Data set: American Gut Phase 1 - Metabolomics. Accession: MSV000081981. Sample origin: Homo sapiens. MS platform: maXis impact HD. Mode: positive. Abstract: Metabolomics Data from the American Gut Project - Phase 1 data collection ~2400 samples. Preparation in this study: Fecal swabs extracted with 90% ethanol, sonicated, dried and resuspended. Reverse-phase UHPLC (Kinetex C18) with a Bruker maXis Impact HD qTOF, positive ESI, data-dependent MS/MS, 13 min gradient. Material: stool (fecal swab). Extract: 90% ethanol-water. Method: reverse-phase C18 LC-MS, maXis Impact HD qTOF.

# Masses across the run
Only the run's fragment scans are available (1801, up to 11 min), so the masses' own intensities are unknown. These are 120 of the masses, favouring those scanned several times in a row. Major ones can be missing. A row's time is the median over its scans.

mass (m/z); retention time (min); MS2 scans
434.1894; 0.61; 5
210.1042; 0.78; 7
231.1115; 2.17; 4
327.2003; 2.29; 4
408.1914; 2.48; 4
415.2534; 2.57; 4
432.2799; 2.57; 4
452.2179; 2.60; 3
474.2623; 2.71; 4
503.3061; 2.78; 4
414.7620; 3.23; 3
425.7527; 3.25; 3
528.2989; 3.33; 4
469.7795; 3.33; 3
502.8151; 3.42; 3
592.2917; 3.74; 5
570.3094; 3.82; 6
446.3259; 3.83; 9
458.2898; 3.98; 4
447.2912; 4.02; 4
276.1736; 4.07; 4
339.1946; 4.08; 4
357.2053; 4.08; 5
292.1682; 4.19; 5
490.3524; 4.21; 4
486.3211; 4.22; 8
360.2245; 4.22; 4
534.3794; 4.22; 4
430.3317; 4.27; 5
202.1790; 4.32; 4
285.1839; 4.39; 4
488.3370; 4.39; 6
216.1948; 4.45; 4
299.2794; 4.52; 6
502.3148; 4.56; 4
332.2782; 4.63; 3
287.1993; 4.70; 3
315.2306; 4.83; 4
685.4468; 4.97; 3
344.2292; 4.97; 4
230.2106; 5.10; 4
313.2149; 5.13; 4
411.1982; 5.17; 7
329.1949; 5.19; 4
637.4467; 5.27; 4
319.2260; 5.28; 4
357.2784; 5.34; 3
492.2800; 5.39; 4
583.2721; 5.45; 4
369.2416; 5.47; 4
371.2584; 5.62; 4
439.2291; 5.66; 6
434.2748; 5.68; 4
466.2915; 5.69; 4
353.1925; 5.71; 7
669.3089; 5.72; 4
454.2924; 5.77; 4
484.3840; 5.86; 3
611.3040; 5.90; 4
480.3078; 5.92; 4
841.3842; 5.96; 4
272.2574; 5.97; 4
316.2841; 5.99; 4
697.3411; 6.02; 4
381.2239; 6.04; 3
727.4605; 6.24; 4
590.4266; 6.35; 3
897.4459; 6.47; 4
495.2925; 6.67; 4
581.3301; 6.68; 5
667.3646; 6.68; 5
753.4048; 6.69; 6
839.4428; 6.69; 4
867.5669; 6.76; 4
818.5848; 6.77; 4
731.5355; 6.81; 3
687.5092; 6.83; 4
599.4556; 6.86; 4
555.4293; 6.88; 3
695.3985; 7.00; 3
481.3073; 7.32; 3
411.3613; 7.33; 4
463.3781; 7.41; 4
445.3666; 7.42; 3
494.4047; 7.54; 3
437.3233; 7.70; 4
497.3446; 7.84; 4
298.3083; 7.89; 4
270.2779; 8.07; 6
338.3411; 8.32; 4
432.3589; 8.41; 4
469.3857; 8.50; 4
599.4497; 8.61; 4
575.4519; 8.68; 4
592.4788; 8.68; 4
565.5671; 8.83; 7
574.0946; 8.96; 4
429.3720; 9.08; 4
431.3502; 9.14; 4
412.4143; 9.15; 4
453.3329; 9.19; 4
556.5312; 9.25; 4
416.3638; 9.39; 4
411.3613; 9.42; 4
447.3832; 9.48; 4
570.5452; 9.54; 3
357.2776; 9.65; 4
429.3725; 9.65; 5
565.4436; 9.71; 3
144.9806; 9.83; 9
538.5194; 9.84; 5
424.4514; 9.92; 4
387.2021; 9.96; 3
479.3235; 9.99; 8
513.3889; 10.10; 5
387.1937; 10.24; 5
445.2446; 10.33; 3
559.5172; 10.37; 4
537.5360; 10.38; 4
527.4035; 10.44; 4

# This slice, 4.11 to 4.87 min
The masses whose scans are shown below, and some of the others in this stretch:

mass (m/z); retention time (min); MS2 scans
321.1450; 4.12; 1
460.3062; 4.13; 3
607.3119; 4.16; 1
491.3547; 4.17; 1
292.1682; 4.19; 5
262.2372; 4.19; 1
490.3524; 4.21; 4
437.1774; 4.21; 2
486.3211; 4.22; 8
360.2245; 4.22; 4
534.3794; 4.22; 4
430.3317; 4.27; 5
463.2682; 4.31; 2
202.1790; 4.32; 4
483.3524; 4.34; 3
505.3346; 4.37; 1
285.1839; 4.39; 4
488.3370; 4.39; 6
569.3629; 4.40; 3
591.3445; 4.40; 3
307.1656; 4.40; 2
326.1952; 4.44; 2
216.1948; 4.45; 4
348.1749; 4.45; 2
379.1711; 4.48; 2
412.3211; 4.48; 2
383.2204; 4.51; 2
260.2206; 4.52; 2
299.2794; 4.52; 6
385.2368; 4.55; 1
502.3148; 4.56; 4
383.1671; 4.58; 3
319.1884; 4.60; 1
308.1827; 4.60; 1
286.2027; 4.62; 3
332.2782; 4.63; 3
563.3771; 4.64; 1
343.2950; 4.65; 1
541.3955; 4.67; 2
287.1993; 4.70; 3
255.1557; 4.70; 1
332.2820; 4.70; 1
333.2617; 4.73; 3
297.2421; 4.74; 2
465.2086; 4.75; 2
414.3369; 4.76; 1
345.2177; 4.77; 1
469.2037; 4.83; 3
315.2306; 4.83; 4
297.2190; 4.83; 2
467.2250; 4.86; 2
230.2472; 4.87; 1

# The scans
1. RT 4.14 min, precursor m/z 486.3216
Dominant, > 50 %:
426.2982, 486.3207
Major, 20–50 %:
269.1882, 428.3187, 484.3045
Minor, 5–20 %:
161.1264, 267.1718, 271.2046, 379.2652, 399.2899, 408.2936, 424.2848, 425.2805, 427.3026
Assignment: Likely formula C29H43NO5 ([M+H]+, ion C29H44NO5+).

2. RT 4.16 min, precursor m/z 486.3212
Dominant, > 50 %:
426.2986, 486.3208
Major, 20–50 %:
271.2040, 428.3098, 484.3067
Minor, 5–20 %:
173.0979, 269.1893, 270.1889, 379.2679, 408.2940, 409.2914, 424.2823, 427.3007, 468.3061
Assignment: Likely formula C29H43NO5 ([M+H]+, ion C29H44NO5+). Likely class: Steroids and steroid derivatives.
Fragment ions: 269.1893: C19H25O+ | 271.2040: C19H27O+ | 409.2914: C24H41O5+ (loss of C5H3N) | 424.2823: C27H38NO3+ (loss of C2H6O2) | 426.2986: C27H40NO3+ (loss of C2H4O2) | 428.3098: C27H42NO3+ (loss of C2H2O2) | 468.3061: C29H42NO4+ (loss of H2O) | 486.3208: C29H44NO5+ (precursor)

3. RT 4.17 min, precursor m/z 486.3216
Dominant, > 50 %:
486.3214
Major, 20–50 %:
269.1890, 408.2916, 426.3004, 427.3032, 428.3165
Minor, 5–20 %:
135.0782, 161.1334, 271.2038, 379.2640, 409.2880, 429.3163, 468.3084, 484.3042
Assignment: Tentative composition C29H44NO5+. A better scan would help confirm this.
Fragment ions: 135.0782: C9H11O+ | 269.1890: C19H25O+ | 271.2038: C19H27O+ | 426.3004: C27H40NO3+ (loss of C2H4O2) | 468.3084: C29H42NO4+ (loss of H2O) | 486.3214: C29H44NO5+ (precursor)

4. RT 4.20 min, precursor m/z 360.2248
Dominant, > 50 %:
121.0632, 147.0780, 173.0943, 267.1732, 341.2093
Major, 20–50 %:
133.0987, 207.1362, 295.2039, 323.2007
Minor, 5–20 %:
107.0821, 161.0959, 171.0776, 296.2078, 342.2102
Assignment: Formula candidates: C20H30N3O3+, score 0.19. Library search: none.

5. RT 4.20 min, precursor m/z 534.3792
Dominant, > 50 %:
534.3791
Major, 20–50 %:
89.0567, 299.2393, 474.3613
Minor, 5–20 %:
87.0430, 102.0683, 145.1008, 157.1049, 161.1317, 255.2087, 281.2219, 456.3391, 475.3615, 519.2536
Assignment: Tentative composition C31H52NO6+. A better scan would help confirm this.

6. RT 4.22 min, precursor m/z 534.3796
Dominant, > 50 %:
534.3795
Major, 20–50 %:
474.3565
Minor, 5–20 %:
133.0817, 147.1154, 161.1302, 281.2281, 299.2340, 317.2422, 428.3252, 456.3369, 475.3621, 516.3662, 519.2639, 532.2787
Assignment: Tentative composition C31H52NO6+. A better scan would help confirm this.
Fragment ions: 147.1154: C11H15+ | 161.1302: C12H17+ | 299.2340: C21H31O+ | 474.3565: C29H48NO4+ (loss of C2H4O2) | 516.3662: C31H50NO5+ (loss of H2O) | 534.3795: C31H52NO6+ (precursor)

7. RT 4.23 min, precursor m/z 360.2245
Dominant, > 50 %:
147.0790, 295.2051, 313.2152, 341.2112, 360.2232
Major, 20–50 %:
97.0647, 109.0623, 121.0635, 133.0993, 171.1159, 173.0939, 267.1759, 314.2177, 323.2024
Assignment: Small ions: 171.1159 C13H15+, 97.0647 C6H9O+. No confident formula. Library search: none.

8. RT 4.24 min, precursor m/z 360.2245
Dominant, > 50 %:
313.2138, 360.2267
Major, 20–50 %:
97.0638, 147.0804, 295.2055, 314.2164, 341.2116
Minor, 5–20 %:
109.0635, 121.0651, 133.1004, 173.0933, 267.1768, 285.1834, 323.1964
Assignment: Small ions: 133.1004 C10H13+, 121.0651 C8H9O+. No confident formula. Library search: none.

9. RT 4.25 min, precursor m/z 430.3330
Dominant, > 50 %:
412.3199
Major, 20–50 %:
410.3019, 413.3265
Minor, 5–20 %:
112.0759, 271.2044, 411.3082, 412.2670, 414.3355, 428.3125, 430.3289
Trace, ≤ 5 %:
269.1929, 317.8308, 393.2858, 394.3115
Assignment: Composition C27H44NO3+; not identified further. A better scan would help confirm this.
Fragment ions: 112.0759: C6H10NO+ | 271.2044: C19H27O+ (loss of C8H17NO2) | 412.3199: C27H42NO2+ (loss of H2O) | 430.3289: C27H44NO3+ (precursor)

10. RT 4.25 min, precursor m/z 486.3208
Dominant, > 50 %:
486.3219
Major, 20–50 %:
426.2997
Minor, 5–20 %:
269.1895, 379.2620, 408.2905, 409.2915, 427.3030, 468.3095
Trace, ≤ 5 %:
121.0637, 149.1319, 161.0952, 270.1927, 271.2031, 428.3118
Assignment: Likely formula C29H43NO5 ([M+H]+, ion C29H44NO5+).
Fragment ions: 121.0637: C8H9O+ | 149.1319: C11H17+ | 161.0952: C11H13O+ | 269.1895: C19H25O+ | 271.2031: C19H27O+ | 379.2620: C26H35O2+ (loss of C3H9NO3) | 426.2997: C27H40NO3+ (loss of C2H4O2) | 428.3118: C27H42NO3+ (loss of C2H2O2) | 468.3095: C29H42NO4+ (loss of H2O) | 486.3219: C29H44NO5+ (precursor)

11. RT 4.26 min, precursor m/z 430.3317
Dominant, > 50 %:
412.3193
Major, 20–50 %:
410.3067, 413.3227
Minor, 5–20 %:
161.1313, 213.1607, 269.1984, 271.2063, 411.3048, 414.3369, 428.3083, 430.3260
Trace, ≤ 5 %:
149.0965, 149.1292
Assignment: Tentative composition C27H44NO3+. May be an in-source fragment.
Fragment ions: 161.1313: C12H17+ | 213.1607: C16H21+ | 412.3193: C27H42NO2+ (loss of H2O) | 430.3260: C27H44NO3+ (precursor)

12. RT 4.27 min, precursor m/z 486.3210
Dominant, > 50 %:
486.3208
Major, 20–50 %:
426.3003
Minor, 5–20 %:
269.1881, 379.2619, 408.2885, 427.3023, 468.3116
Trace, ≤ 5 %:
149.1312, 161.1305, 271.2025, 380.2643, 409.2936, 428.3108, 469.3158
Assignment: Tentative composition C29H44NO5+. A better scan would help confirm this.
Fragment ions: 149.1312: C11H17+ | 161.1305: C12H17+ | 269.1881: C19H25O+ | 271.2025: C19H27O+ | 379.2619: C26H35O2+ (loss of C3H9NO3) | 408.2885: C27H38NO2+ (loss of C2H6O3) | 426.3003: C27H40NO3+ (loss of C2H4O2) | 428.3108: C27H42NO3+ (loss of C2H2O2) | 486.3208: C29H44NO5+ (precursor)
Chance of each structure for C29H43NO5 [M+H]+: CC(=O)OC12CCC3C4CC=C5CC(O)CCC5(C)C4C(=O)C3C1(C)N1CC(C)CC(O)C1C2C, p=15% | none of these, p=85%

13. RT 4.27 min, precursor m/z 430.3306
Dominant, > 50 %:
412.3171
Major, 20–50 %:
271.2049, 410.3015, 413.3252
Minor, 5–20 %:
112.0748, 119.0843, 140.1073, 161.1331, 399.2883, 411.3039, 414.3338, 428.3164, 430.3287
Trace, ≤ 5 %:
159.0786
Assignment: Composition C27H44NO3+; not identified further. May be an in-source fragment.
Fragment ions: 112.0748: C6H10NO+ | 119.0843: C9H11+ | 159.0786: C11H11O+ | 271.2049: C19H27O+ (loss of C8H17NO2) | 399.2883: C26H39O3+ (loss of CH5N) | 412.3171: C27H42NO2+ (loss of H2O) | 430.3287: C27H44NO3+ (precursor)

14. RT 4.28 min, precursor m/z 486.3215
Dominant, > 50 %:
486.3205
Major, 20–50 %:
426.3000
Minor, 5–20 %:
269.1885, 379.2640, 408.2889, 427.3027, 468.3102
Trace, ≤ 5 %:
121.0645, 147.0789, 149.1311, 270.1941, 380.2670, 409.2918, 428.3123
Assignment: Likely formula C29H43NO5 ([M+H]+, ion C29H44NO5+).
Fragment ions: 121.0645: C8H9O+ | 147.0789: C10H11O+ | 149.1311: C11H17+ | 269.1885: C19H25O+ | 408.2889: C27H38NO2+ (loss of C2H6O3) | 426.3000: C27H40NO3+ (loss of C2H4O2) | 428.3123: C27H42NO3+ (loss of C2H2O2) | 468.3102: C29H42NO4+ (loss of H2O) | 486.3205: C29H44NO5+ (precursor)

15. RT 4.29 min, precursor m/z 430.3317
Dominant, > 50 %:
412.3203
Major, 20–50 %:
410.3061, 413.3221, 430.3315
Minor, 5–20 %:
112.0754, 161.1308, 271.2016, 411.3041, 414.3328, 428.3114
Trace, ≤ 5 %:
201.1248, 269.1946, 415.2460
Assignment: Likely formula C27H43NO3 ([M+H]+, ion C27H44NO3+). Likely class: Steroids and steroid derivatives.
Fragment ions: 112.0754: C6H10NO+ | 161.1308: C12H17+ | 201.1248: C14H17O+ | 271.2016: C19H27O+ (loss of C8H17NO2) | 412.3203: C27H42NO2+ (loss of H2O) | 430.3315: C27H44NO3+ (precursor)
Chance of each structure for C27H43NO3 [M+H]+: Peiminine, CC1CCC2N(C1)CC1C3CC4C(CC(=O)C5CC(O)CCC54C)C3CCC1C2(C)O, p=6% | CC1CNC2C(C)C3C(CC4C5CC=C6CC(O)CCC6(C)C5CCC43C)OC2(O)C1 (in silico), p=5% | none of these, p=89%

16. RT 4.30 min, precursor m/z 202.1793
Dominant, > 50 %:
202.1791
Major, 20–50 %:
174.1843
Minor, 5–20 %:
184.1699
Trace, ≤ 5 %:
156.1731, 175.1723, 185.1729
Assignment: Likely formula C11H23NO2 ([M+H]+, ion C11H24NO2+).
Fragment ions: 156.1731: C10H22N+ (loss of CH2O2) | 174.1843: C10H24NO+ (loss of CO) | 202.1791: C11H24NO2+ (precursor)
Chance of each structure for C11H23NO2 [M+H]+: CCCCCCCCN(C=O)CCO (in silico), p=18% | none of these, p=82%

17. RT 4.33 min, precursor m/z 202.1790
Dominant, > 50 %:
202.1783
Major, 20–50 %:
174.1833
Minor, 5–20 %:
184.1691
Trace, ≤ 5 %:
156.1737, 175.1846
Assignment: Likely formula C11H23NO2 ([M+H]+, ion C11H24NO2+).
Fragment ions: 156.1737: C10H22N+ (loss of CH2O2) | 174.1833: C10H24NO+ (loss of CO) | 184.1691: C11H22NO+ (loss of H2O) | 202.1783: C11H24NO2+ (precursor)
Chance of each structure for C11H23NO2 [M+H]+: CCCCCCCCN(C=O)CCO (in silico), p=18% | none of these, p=82%

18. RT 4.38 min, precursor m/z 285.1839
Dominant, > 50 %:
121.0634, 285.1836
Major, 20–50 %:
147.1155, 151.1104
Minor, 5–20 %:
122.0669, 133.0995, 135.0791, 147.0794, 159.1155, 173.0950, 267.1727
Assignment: C19H24O2, seen as [M+H]+. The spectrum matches Androsta-1,4-Dien-3,17-Dione, C1CC2C(CCC3(C)C(=O)CCC23)C2(C)C=CC(=O)C=C12 (MSI level 2). Compound class: Steroids and steroid derivatives.
Fragment ions: 121.0634: C8H9O+ (loss of C11H16O) | 133.0995: C10H13+ (loss of C9H12O2) | 135.0791: C9H11O+ (loss of C10H14O) | 147.0794: C10H11O+ (loss of C9H14O) | 147.1155: C11H15+ (loss of C8H10O2) | 151.1104: C10H15O+ (loss of C9H10O) | 159.1155: C12H15+ (loss of C7H10O2) | 173.0950: C12H13O+ (loss of C7H12O) | 267.1727: C19H23O+ (loss of H2O) | 285.1836: C19H25O2+ (precursor)

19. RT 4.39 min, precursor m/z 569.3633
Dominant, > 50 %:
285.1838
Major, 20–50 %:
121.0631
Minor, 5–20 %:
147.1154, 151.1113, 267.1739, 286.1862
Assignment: Comes out with scan 18, and together they fit one molecule, C19H24O2, as [M+H]+ there and [2M+H]+ here. That would make the ion C38H49O4+.
Fragment ions: 121.0631: C8H9O+ | 147.1154: C11H15+ | 151.1113: C10H15O+ | 267.1739: C19H23O+ | 285.1838: C19H25O2+

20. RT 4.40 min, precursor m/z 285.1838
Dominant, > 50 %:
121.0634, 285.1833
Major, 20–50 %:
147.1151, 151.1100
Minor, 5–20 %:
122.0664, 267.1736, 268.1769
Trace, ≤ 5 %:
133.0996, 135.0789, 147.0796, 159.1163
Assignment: C19H24O2, seen as [M+H]+. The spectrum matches Androsta-1,4-Dien-3,17-Dione, CC12C=CC(=O)C=C1CCC1C2CCC2(C)C(=O)CCC12 (MSI level 2).
Fragment ions: 121.0634: C8H9O+ (loss of C11H16O) | 133.0996: C10H13+ (loss of C9H12O2) | 135.0789: C9H11O+ (loss of C10H14O) | 147.0796: C10H11O+ (loss of C9H14O) | 147.1151: C11H15+ (loss of C8H10O2) | 151.1100: C10H15O+ (loss of C9H10O) | 159.1163: C12H15+ (loss of C7H10O2) | 267.1736: C19H23O+ (loss of H2O) | 285.1833: C19H25O2+ (precursor)

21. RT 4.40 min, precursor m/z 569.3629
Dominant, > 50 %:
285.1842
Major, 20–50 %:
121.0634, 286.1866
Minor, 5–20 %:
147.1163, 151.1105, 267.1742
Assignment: Elutes with scan 18, and together they fit one molecule, C19H24O2, as [M+H]+ there and [2M+H]+ here. That would make the ion C38H49O4+.
Fragment ions: 121.0634: C8H9O+ | 147.1163: C11H15+ | 151.1105: C10H15O+ | 267.1742: C19H23O+ | 285.1842: C19H25O2+

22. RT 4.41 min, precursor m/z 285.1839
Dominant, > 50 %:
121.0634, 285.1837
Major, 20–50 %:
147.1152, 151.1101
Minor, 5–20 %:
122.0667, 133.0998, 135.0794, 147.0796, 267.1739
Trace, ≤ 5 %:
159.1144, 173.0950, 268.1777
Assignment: [M+H]+, C19H24O2, CC12C=CC(=O)C=C1CCC1C2CCC2(C)C(=O)CCC12, Androsta-1,4-Dien-3,17-Dione [level 2].
Fragment ions: 121.0634: C8H9O+ (loss of C11H16O) | 133.0998: C10H13+ (loss of C9H12O2) | 135.0794: C9H11O+ (loss of C10H14O) | 147.0796: C10H11O+ (loss of C9H14O) | 147.1152: C11H15+ (loss of C8H10O2) | 151.1101: C10H15O+ (loss of C9H10O) | 159.1144: C12H15+ (loss of C7H10O2) | 173.0950: C12H13O+ (loss of C7H12O) | 267.1739: C19H23O+ (loss of H2O) | 285.1837: C19H25O2+ (precursor)

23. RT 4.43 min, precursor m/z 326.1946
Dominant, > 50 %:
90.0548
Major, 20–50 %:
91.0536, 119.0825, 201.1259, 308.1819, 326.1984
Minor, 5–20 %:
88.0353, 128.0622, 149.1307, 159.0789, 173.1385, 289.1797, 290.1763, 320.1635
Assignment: Tentative composition C17H28NO5+.
Fragment ions: 90.0548: C3H8NO2+ | 91.0536: C7H7+ | 149.1307: C11H17+ (loss of C6H11NO5) | 159.0789: C11H11O+ | 201.1259: C14H17O+ | 308.1819: C17H26NO4+ (loss of H2O)

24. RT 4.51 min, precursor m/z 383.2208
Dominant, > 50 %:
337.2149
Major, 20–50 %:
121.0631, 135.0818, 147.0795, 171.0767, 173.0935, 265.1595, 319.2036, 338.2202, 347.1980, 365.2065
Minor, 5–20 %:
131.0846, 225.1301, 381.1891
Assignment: Composition C24H31O4+; not identified further. Likely class: Steroids and steroid derivatives.
Fragment ions: 121.0631: C8H9O+ | 131.0846: C10H11+ | 147.0795: C10H11O+ | 173.0935: C12H13O+ | 319.2036: C23H27O+ (loss of CH2O2 + H2O) | 337.2149: C23H29O2+ (loss of CH2O2) | 347.1980: C24H27O2+ (loss of 2 H2O) | 365.2065: C24H29O3+ (loss of H2O)
Chance of each structure: CC(C=CC(=O)O)C1CCC2C3C(O)CC4=CC(=O)C=CC4(C)C3CC(O)C12C as [M+H-H2O]+, p=10% | CC(C=CC(=O)O)C1CCC2C3CCC4=CC(=O)C=CC4(C)C3CC(=O)C12C as [M+H]+ (in silico), p=9% | none of these, p=81%

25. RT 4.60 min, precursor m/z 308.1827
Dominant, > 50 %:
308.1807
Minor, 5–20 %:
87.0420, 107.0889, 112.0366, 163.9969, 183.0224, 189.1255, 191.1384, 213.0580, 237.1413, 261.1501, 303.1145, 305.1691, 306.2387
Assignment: Composition C15H27NNaO4+; not identified further. This ion alone may not settle the call.

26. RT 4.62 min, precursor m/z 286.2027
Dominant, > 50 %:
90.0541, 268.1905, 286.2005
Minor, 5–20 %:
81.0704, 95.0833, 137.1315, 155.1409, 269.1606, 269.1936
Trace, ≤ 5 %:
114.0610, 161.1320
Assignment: Composition C15H28NO4+; not identified further. Likely class: Carboxylic acids and derivatives.
Fragment ions: 81.0704: C6H9+ | 90.0541: C3H8NO2+ (loss of C12H20O2) | 137.1315: C10H17+ (loss of C5H11NO4) | 155.1409: C10H19O+ (loss of C5H9NO3) | 161.1320: C12H17+ | 268.1905: C15H26NO3+ (loss of H2O) | 286.2005: C15H28NO4+ (precursor)

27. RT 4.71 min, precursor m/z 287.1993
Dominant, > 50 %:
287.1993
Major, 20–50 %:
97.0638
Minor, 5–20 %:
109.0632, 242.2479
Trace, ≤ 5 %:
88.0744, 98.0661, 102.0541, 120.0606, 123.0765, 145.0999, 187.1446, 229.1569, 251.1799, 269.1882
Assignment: Tentatively 4-Androstene-3,17-dione, CC12CCC3C(CCC4=CC(=O)CCC43C)C1CCC2=O (C19H26O2, [M+H]+). Likely class: Steroids and steroid derivatives.
Fragment ions: 97.0638: C6H9O+ (loss of C13H18O) | 109.0632: C7H9O+ (loss of C12H18O) | 145.0999: C11H13+ (loss of C8H14O2) | 229.1569: C16H21O+ (loss of C3H6O) | 269.1882: C19H25O+ (loss of H2O) | 287.1993: C19H27O2+ (precursor)
Chance of each structure for C19H26O2 [M+H]+: 4-Androstene-3,17-dione, CC12CCC3C(CCC4=CC(=O)CCC43C)C1CCC2=O, p=59% | CC1C(=O)CCC2C1CC1C2CCC2=CC(=O)CCC21C, p=4% | none of these, p=37%

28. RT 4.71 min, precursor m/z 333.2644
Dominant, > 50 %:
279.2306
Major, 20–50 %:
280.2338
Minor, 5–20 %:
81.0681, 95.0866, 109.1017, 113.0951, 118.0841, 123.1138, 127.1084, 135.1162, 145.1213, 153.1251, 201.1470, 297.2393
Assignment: Likely formula C18H36O5 ([M+H]+, ion C18H37O5+). Likely class: Fatty Acyls.
Fragment ions: 81.0681: C6H9+ | 113.0951: C7H13O+ | 135.1162: C10H15+ | 145.1213: C8H17O2+ (loss of C10H20O3) | 153.1251: C10H17O+ | 201.1470: C11H21O3+ (loss of C7H16O2) | 279.2306: C18H31O2+ (loss of 3 H2O) | 297.2393: C18H33O3+ (loss of 2 H2O)
Chance of each structure for C18H36O5 [M+H]+: 10,11,12-trihydroxyoctadecanoic acid, CCCCCCC(O)C(O)C(O)CCCCCCCCC(=O)O, p=9% | 9,11,12-trihydroxyoctadecanoic acid, CCCCCCC(O)C(O)CC(O)CCCCCCCC(=O)O, p=4% | 9,10,12-trihydroxyoctadecanoic acid, CCCCCCC(O)CC(O)C(O)CCCCCCCC(=O)O, p=4% | Isophloionolic acid, O=C(O)CCCCCCCC(O)C(O)CCCCCCCCO, p=3% | none of these, p=80%

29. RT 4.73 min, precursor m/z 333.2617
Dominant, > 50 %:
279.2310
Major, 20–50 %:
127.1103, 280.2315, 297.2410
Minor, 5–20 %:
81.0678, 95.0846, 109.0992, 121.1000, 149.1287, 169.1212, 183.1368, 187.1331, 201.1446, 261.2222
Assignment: Likely formula C18H36O5 ([M+H]+, ion C18H37O5+). Likely class: Fatty Acyls.
Fragment ions: 95.0846: C7H11+ | 109.0992: C8H13+ | 121.1000: C9H13+ | 127.1103: C8H15O+ | 169.1212: C10H17O2+ | 183.1368: C11H19O2+ | 279.2310: C18H31O2+ (loss of 3 H2O) | 297.2410: C18H33O3+ (loss of 2 H2O)
Chance of each structure for C18H36O5 [M+H]+: 10,11,12-trihydroxyoctadecanoic acid, CCCCCCC(O)C(O)C(O)CCCCCCCCC(=O)O, p=9% | 9,11,12-trihydroxyoctadecanoic acid, CCCCCCC(O)C(O)CC(O)CCCCCCCC(=O)O, p=4% | 9,10,12-trihydroxyoctadecanoic acid, CCCCCCC(O)CC(O)C(O)CCCCCCCC(=O)O, p=4% | Isophloionolic acid, O=C(O)CCCCCCCC(O)C(O)CCCCCCCCO, p=3% | none of these, p=80%

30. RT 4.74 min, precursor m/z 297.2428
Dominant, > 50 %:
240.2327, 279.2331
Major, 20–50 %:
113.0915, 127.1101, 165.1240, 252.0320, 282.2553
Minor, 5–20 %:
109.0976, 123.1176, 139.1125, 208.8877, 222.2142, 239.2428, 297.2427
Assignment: Composition C18H33O3+; not identified further. A better scan would help confirm this. Much of the strong signal is not assigned to this ion.

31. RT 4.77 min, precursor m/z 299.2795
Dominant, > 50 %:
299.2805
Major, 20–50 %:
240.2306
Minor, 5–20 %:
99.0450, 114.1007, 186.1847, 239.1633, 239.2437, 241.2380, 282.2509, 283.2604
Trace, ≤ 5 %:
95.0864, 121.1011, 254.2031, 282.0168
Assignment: Likely formula C16H34N4O ([M+H]+, ion C16H35N4O+).
Fragment ions: 114.1007: C5H12N3+ (loss of C11H23NO) | 121.1011: C9H13+ | 186.1847: C11H24NO+ (loss of C5H11N3) | 240.2306: C15H30NO+ (loss of CH5N3) | 282.2509: C16H32N3O+ (loss of NH3) | 299.2805: C16H35N4O+ (precursor)
Chance of each structure for C16H34N4O [M+H]+: N-[4-(diaminomethylideneamino)butyl]undecanamide, CCCCCCCCCCC(=O)NCCCCNC(=N)N (in silico), p=11% | N-decyl-5-(diaminomethylideneamino)pentanamide, CCCCCCCCCCNC(=O)CCCCN=C(N)N, p=9% | N-[3-(diaminomethylideneamino)propyl]dodecanamide, CCCCCCCCCCCC(=O)NCCCN=C(N)N, p=5% | none of these, p=75%

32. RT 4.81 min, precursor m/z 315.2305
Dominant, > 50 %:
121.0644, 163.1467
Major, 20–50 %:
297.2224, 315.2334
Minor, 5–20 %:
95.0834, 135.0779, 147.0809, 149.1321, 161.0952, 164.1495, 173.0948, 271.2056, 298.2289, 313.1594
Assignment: Likely formula C21H30O2 ([M+H]+, ion C21H31O2+). Likely class: Steroids and steroid derivatives.
Fragment ions: 121.0644: C8H9O+ (loss of C13H22O) | 149.1321: C11H17+ (loss of C10H14O2) | 161.0952: C11H13O+ (loss of C10H18O) | 163.1467: C12H19+ (loss of C9H12O2) | 173.0948: C12H13O+ (loss of C9H18O) | 271.2056: C19H27O+ (loss of C2H4O)
Chance of each structure for C21H30O2 [M+H]+: CC(O)C1CCC2C3CCC4=CC(=O)C=CC4(C)C3CCC12C (in silico), p=11% | CCC1(O)CCC2C3CCC4=CC(=O)C=CC4(C)C3CCC21C, p=6% | none of these, p=83%

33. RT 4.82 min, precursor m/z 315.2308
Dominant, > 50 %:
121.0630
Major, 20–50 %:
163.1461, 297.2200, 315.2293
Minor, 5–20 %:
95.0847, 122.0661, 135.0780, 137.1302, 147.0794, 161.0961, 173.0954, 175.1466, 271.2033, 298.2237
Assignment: Likely formula C21H30O2 ([M+H]+, ion C21H31O2+). Likely class: Steroids and steroid derivatives.
Fragment ions: 95.0847: C7H11+ | 121.0630: C8H9O+ (loss of C13H22O) | 137.1302: C10H17+ (loss of C11H14O2) | 147.0794: C10H11O+ (loss of C11H20O) | 161.0961: C11H13O+ (loss of C10H18O) | 163.1461: C12H19+ (loss of C9H12O2) | 173.0954: C12H13O+ (loss of C9H18O) | 175.1466: C13H19+ (loss of C8H12O2) | 271.2033: C19H27O+ (loss of C2H4O) | 297.2200: C21H29O+ (loss of H2O) | 315.2293: C21H31O2+ (precursor)
Chance of each structure for C21H30O2 [M+H]+: CC(O)C1CCC2C3CCC4=CC(=O)C=CC4(C)C3CCC12C (in silico), p=11% | CCC1(O)CCC2C3CCC4=CC(=O)C=CC4(C)C3CCC21C, p=6% | none of these, p=83%

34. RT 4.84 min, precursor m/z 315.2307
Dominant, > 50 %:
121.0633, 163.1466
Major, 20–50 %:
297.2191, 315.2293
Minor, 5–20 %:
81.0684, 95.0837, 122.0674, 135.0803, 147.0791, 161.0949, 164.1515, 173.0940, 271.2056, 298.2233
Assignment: Likely formula C21H30O2 ([M+H]+, ion C21H31O2+). Likely class: Steroids and steroid derivatives.
Fragment ions: 81.0684: C6H9+ | 95.0837: C7H11+ | 121.0633: C8H9O+ (loss of C13H22O) | 135.0803: C9H11O+ (loss of C12H20O) | 147.0791: C10H11O+ (loss of C11H20O) | 161.0949: C11H13O+ (loss of C10H18O) | 163.1466: C12H19+ (loss of C9H12O2) | 173.0940: C12H13O+ (loss of C9H18O) | 271.2056: C19H27O+ (loss of C2H4O) | 297.2191: C21H29O+ (loss of H2O)
Chance of each structure for C21H30O2 [M+H]+: CC(O)C1CCC2C3CCC4=CC(=O)C=CC4(C)C3CCC12C (in silico), p=11% | CCC1(O)CCC2C3CCC4=CC(=O)C=CC4(C)C3CCC21C, p=6% | none of these, p=83%

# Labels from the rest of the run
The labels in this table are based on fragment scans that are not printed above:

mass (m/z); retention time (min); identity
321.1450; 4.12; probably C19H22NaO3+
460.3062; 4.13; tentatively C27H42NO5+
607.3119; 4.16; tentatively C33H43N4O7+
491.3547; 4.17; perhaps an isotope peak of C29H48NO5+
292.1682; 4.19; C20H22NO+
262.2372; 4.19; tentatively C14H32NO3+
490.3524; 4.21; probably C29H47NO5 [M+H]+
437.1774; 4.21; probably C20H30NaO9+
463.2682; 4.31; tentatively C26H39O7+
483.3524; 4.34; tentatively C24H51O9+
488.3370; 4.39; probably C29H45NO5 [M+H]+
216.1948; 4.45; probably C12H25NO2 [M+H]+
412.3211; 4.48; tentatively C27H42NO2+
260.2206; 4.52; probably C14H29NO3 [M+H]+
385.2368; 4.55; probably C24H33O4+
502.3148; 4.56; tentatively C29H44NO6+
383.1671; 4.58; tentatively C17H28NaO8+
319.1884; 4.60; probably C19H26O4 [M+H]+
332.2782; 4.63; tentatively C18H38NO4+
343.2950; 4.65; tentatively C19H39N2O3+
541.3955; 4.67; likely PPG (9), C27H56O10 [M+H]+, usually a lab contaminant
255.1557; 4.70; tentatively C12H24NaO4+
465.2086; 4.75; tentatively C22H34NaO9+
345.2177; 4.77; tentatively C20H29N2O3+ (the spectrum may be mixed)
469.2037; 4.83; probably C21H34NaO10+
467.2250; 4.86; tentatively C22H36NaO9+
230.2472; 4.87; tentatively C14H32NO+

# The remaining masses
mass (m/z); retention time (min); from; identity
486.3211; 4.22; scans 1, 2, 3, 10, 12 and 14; probably C29H43NO5 [M+H]+
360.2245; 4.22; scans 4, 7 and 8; unassigned
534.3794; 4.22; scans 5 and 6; tentatively C31H52NO6+
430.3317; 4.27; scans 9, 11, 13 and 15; probably C27H43NO3 [M+H]+
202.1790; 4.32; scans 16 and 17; probably C11H23NO2 [M+H]+
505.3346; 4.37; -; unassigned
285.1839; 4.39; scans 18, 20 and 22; putatively Androsta-1,4-Dien-3,17-Dione, C19H24O2 [M+H]+
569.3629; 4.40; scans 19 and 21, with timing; probably [2M+H]+ of the molecule that gives 285.1839 (putatively Androsta-1,4-Dien-3,17-Dione)
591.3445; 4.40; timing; probably [2M+Na]+ of the molecule that gives 285.1839 (putatively Androsta-1,4-Dien-3,17-Dione)
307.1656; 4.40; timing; probably [M+Na]+ of the molecule that gives 285.1839 (putatively Androsta-1,4-Dien-3,17-Dione)
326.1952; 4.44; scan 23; tentatively C17H28NO5+
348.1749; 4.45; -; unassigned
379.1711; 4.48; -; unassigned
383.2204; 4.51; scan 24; C24H31O4+
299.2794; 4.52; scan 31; probably C16H34N4O [M+H]+
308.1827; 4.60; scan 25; probably C15H27NNaO4+
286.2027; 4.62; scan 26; C15H28NO4+
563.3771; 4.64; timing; probably [M+Na]+ of the molecule that gives 541.3955 (likely PPG (9)), usually a lab contaminant
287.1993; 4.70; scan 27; tentatively 4-Androstene-3,17-dione, C19H26O2 [M+H]+
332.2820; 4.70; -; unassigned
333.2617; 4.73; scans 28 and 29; probably C18H36O5 [M+H]+
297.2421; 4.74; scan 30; probably C18H33O3+ (the spectrum may be mixed)
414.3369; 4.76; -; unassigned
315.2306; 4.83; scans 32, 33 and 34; probably C21H30O2 [M+H]+
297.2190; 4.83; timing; probably [M+H-H2O]+ of the molecule that gives 315.2306 (C21H30O2)

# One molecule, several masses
- At 4.39 min, 4 masses probably come from one molecule, putatively Androsta-1,4-Dien-3,17-Dione (C19H24O2): 285.1839 [M+H]+, 307.1656 [M+Na]+, 569.3629 [2M+H]+ and 591.3445 [2M+Na]+.
- At 4.67 min, 2 masses probably come from one molecule, likely PPG (9) (C27H56O10), usually a lab contaminant: 541.3955 [M+H]+ and 563.3771 [M+Na]+.
- At 4.83 min, 2 masses probably come from one molecule, C21H30O2: 315.2306 [M+H]+ and 297.2190 [M+H-H2O]+.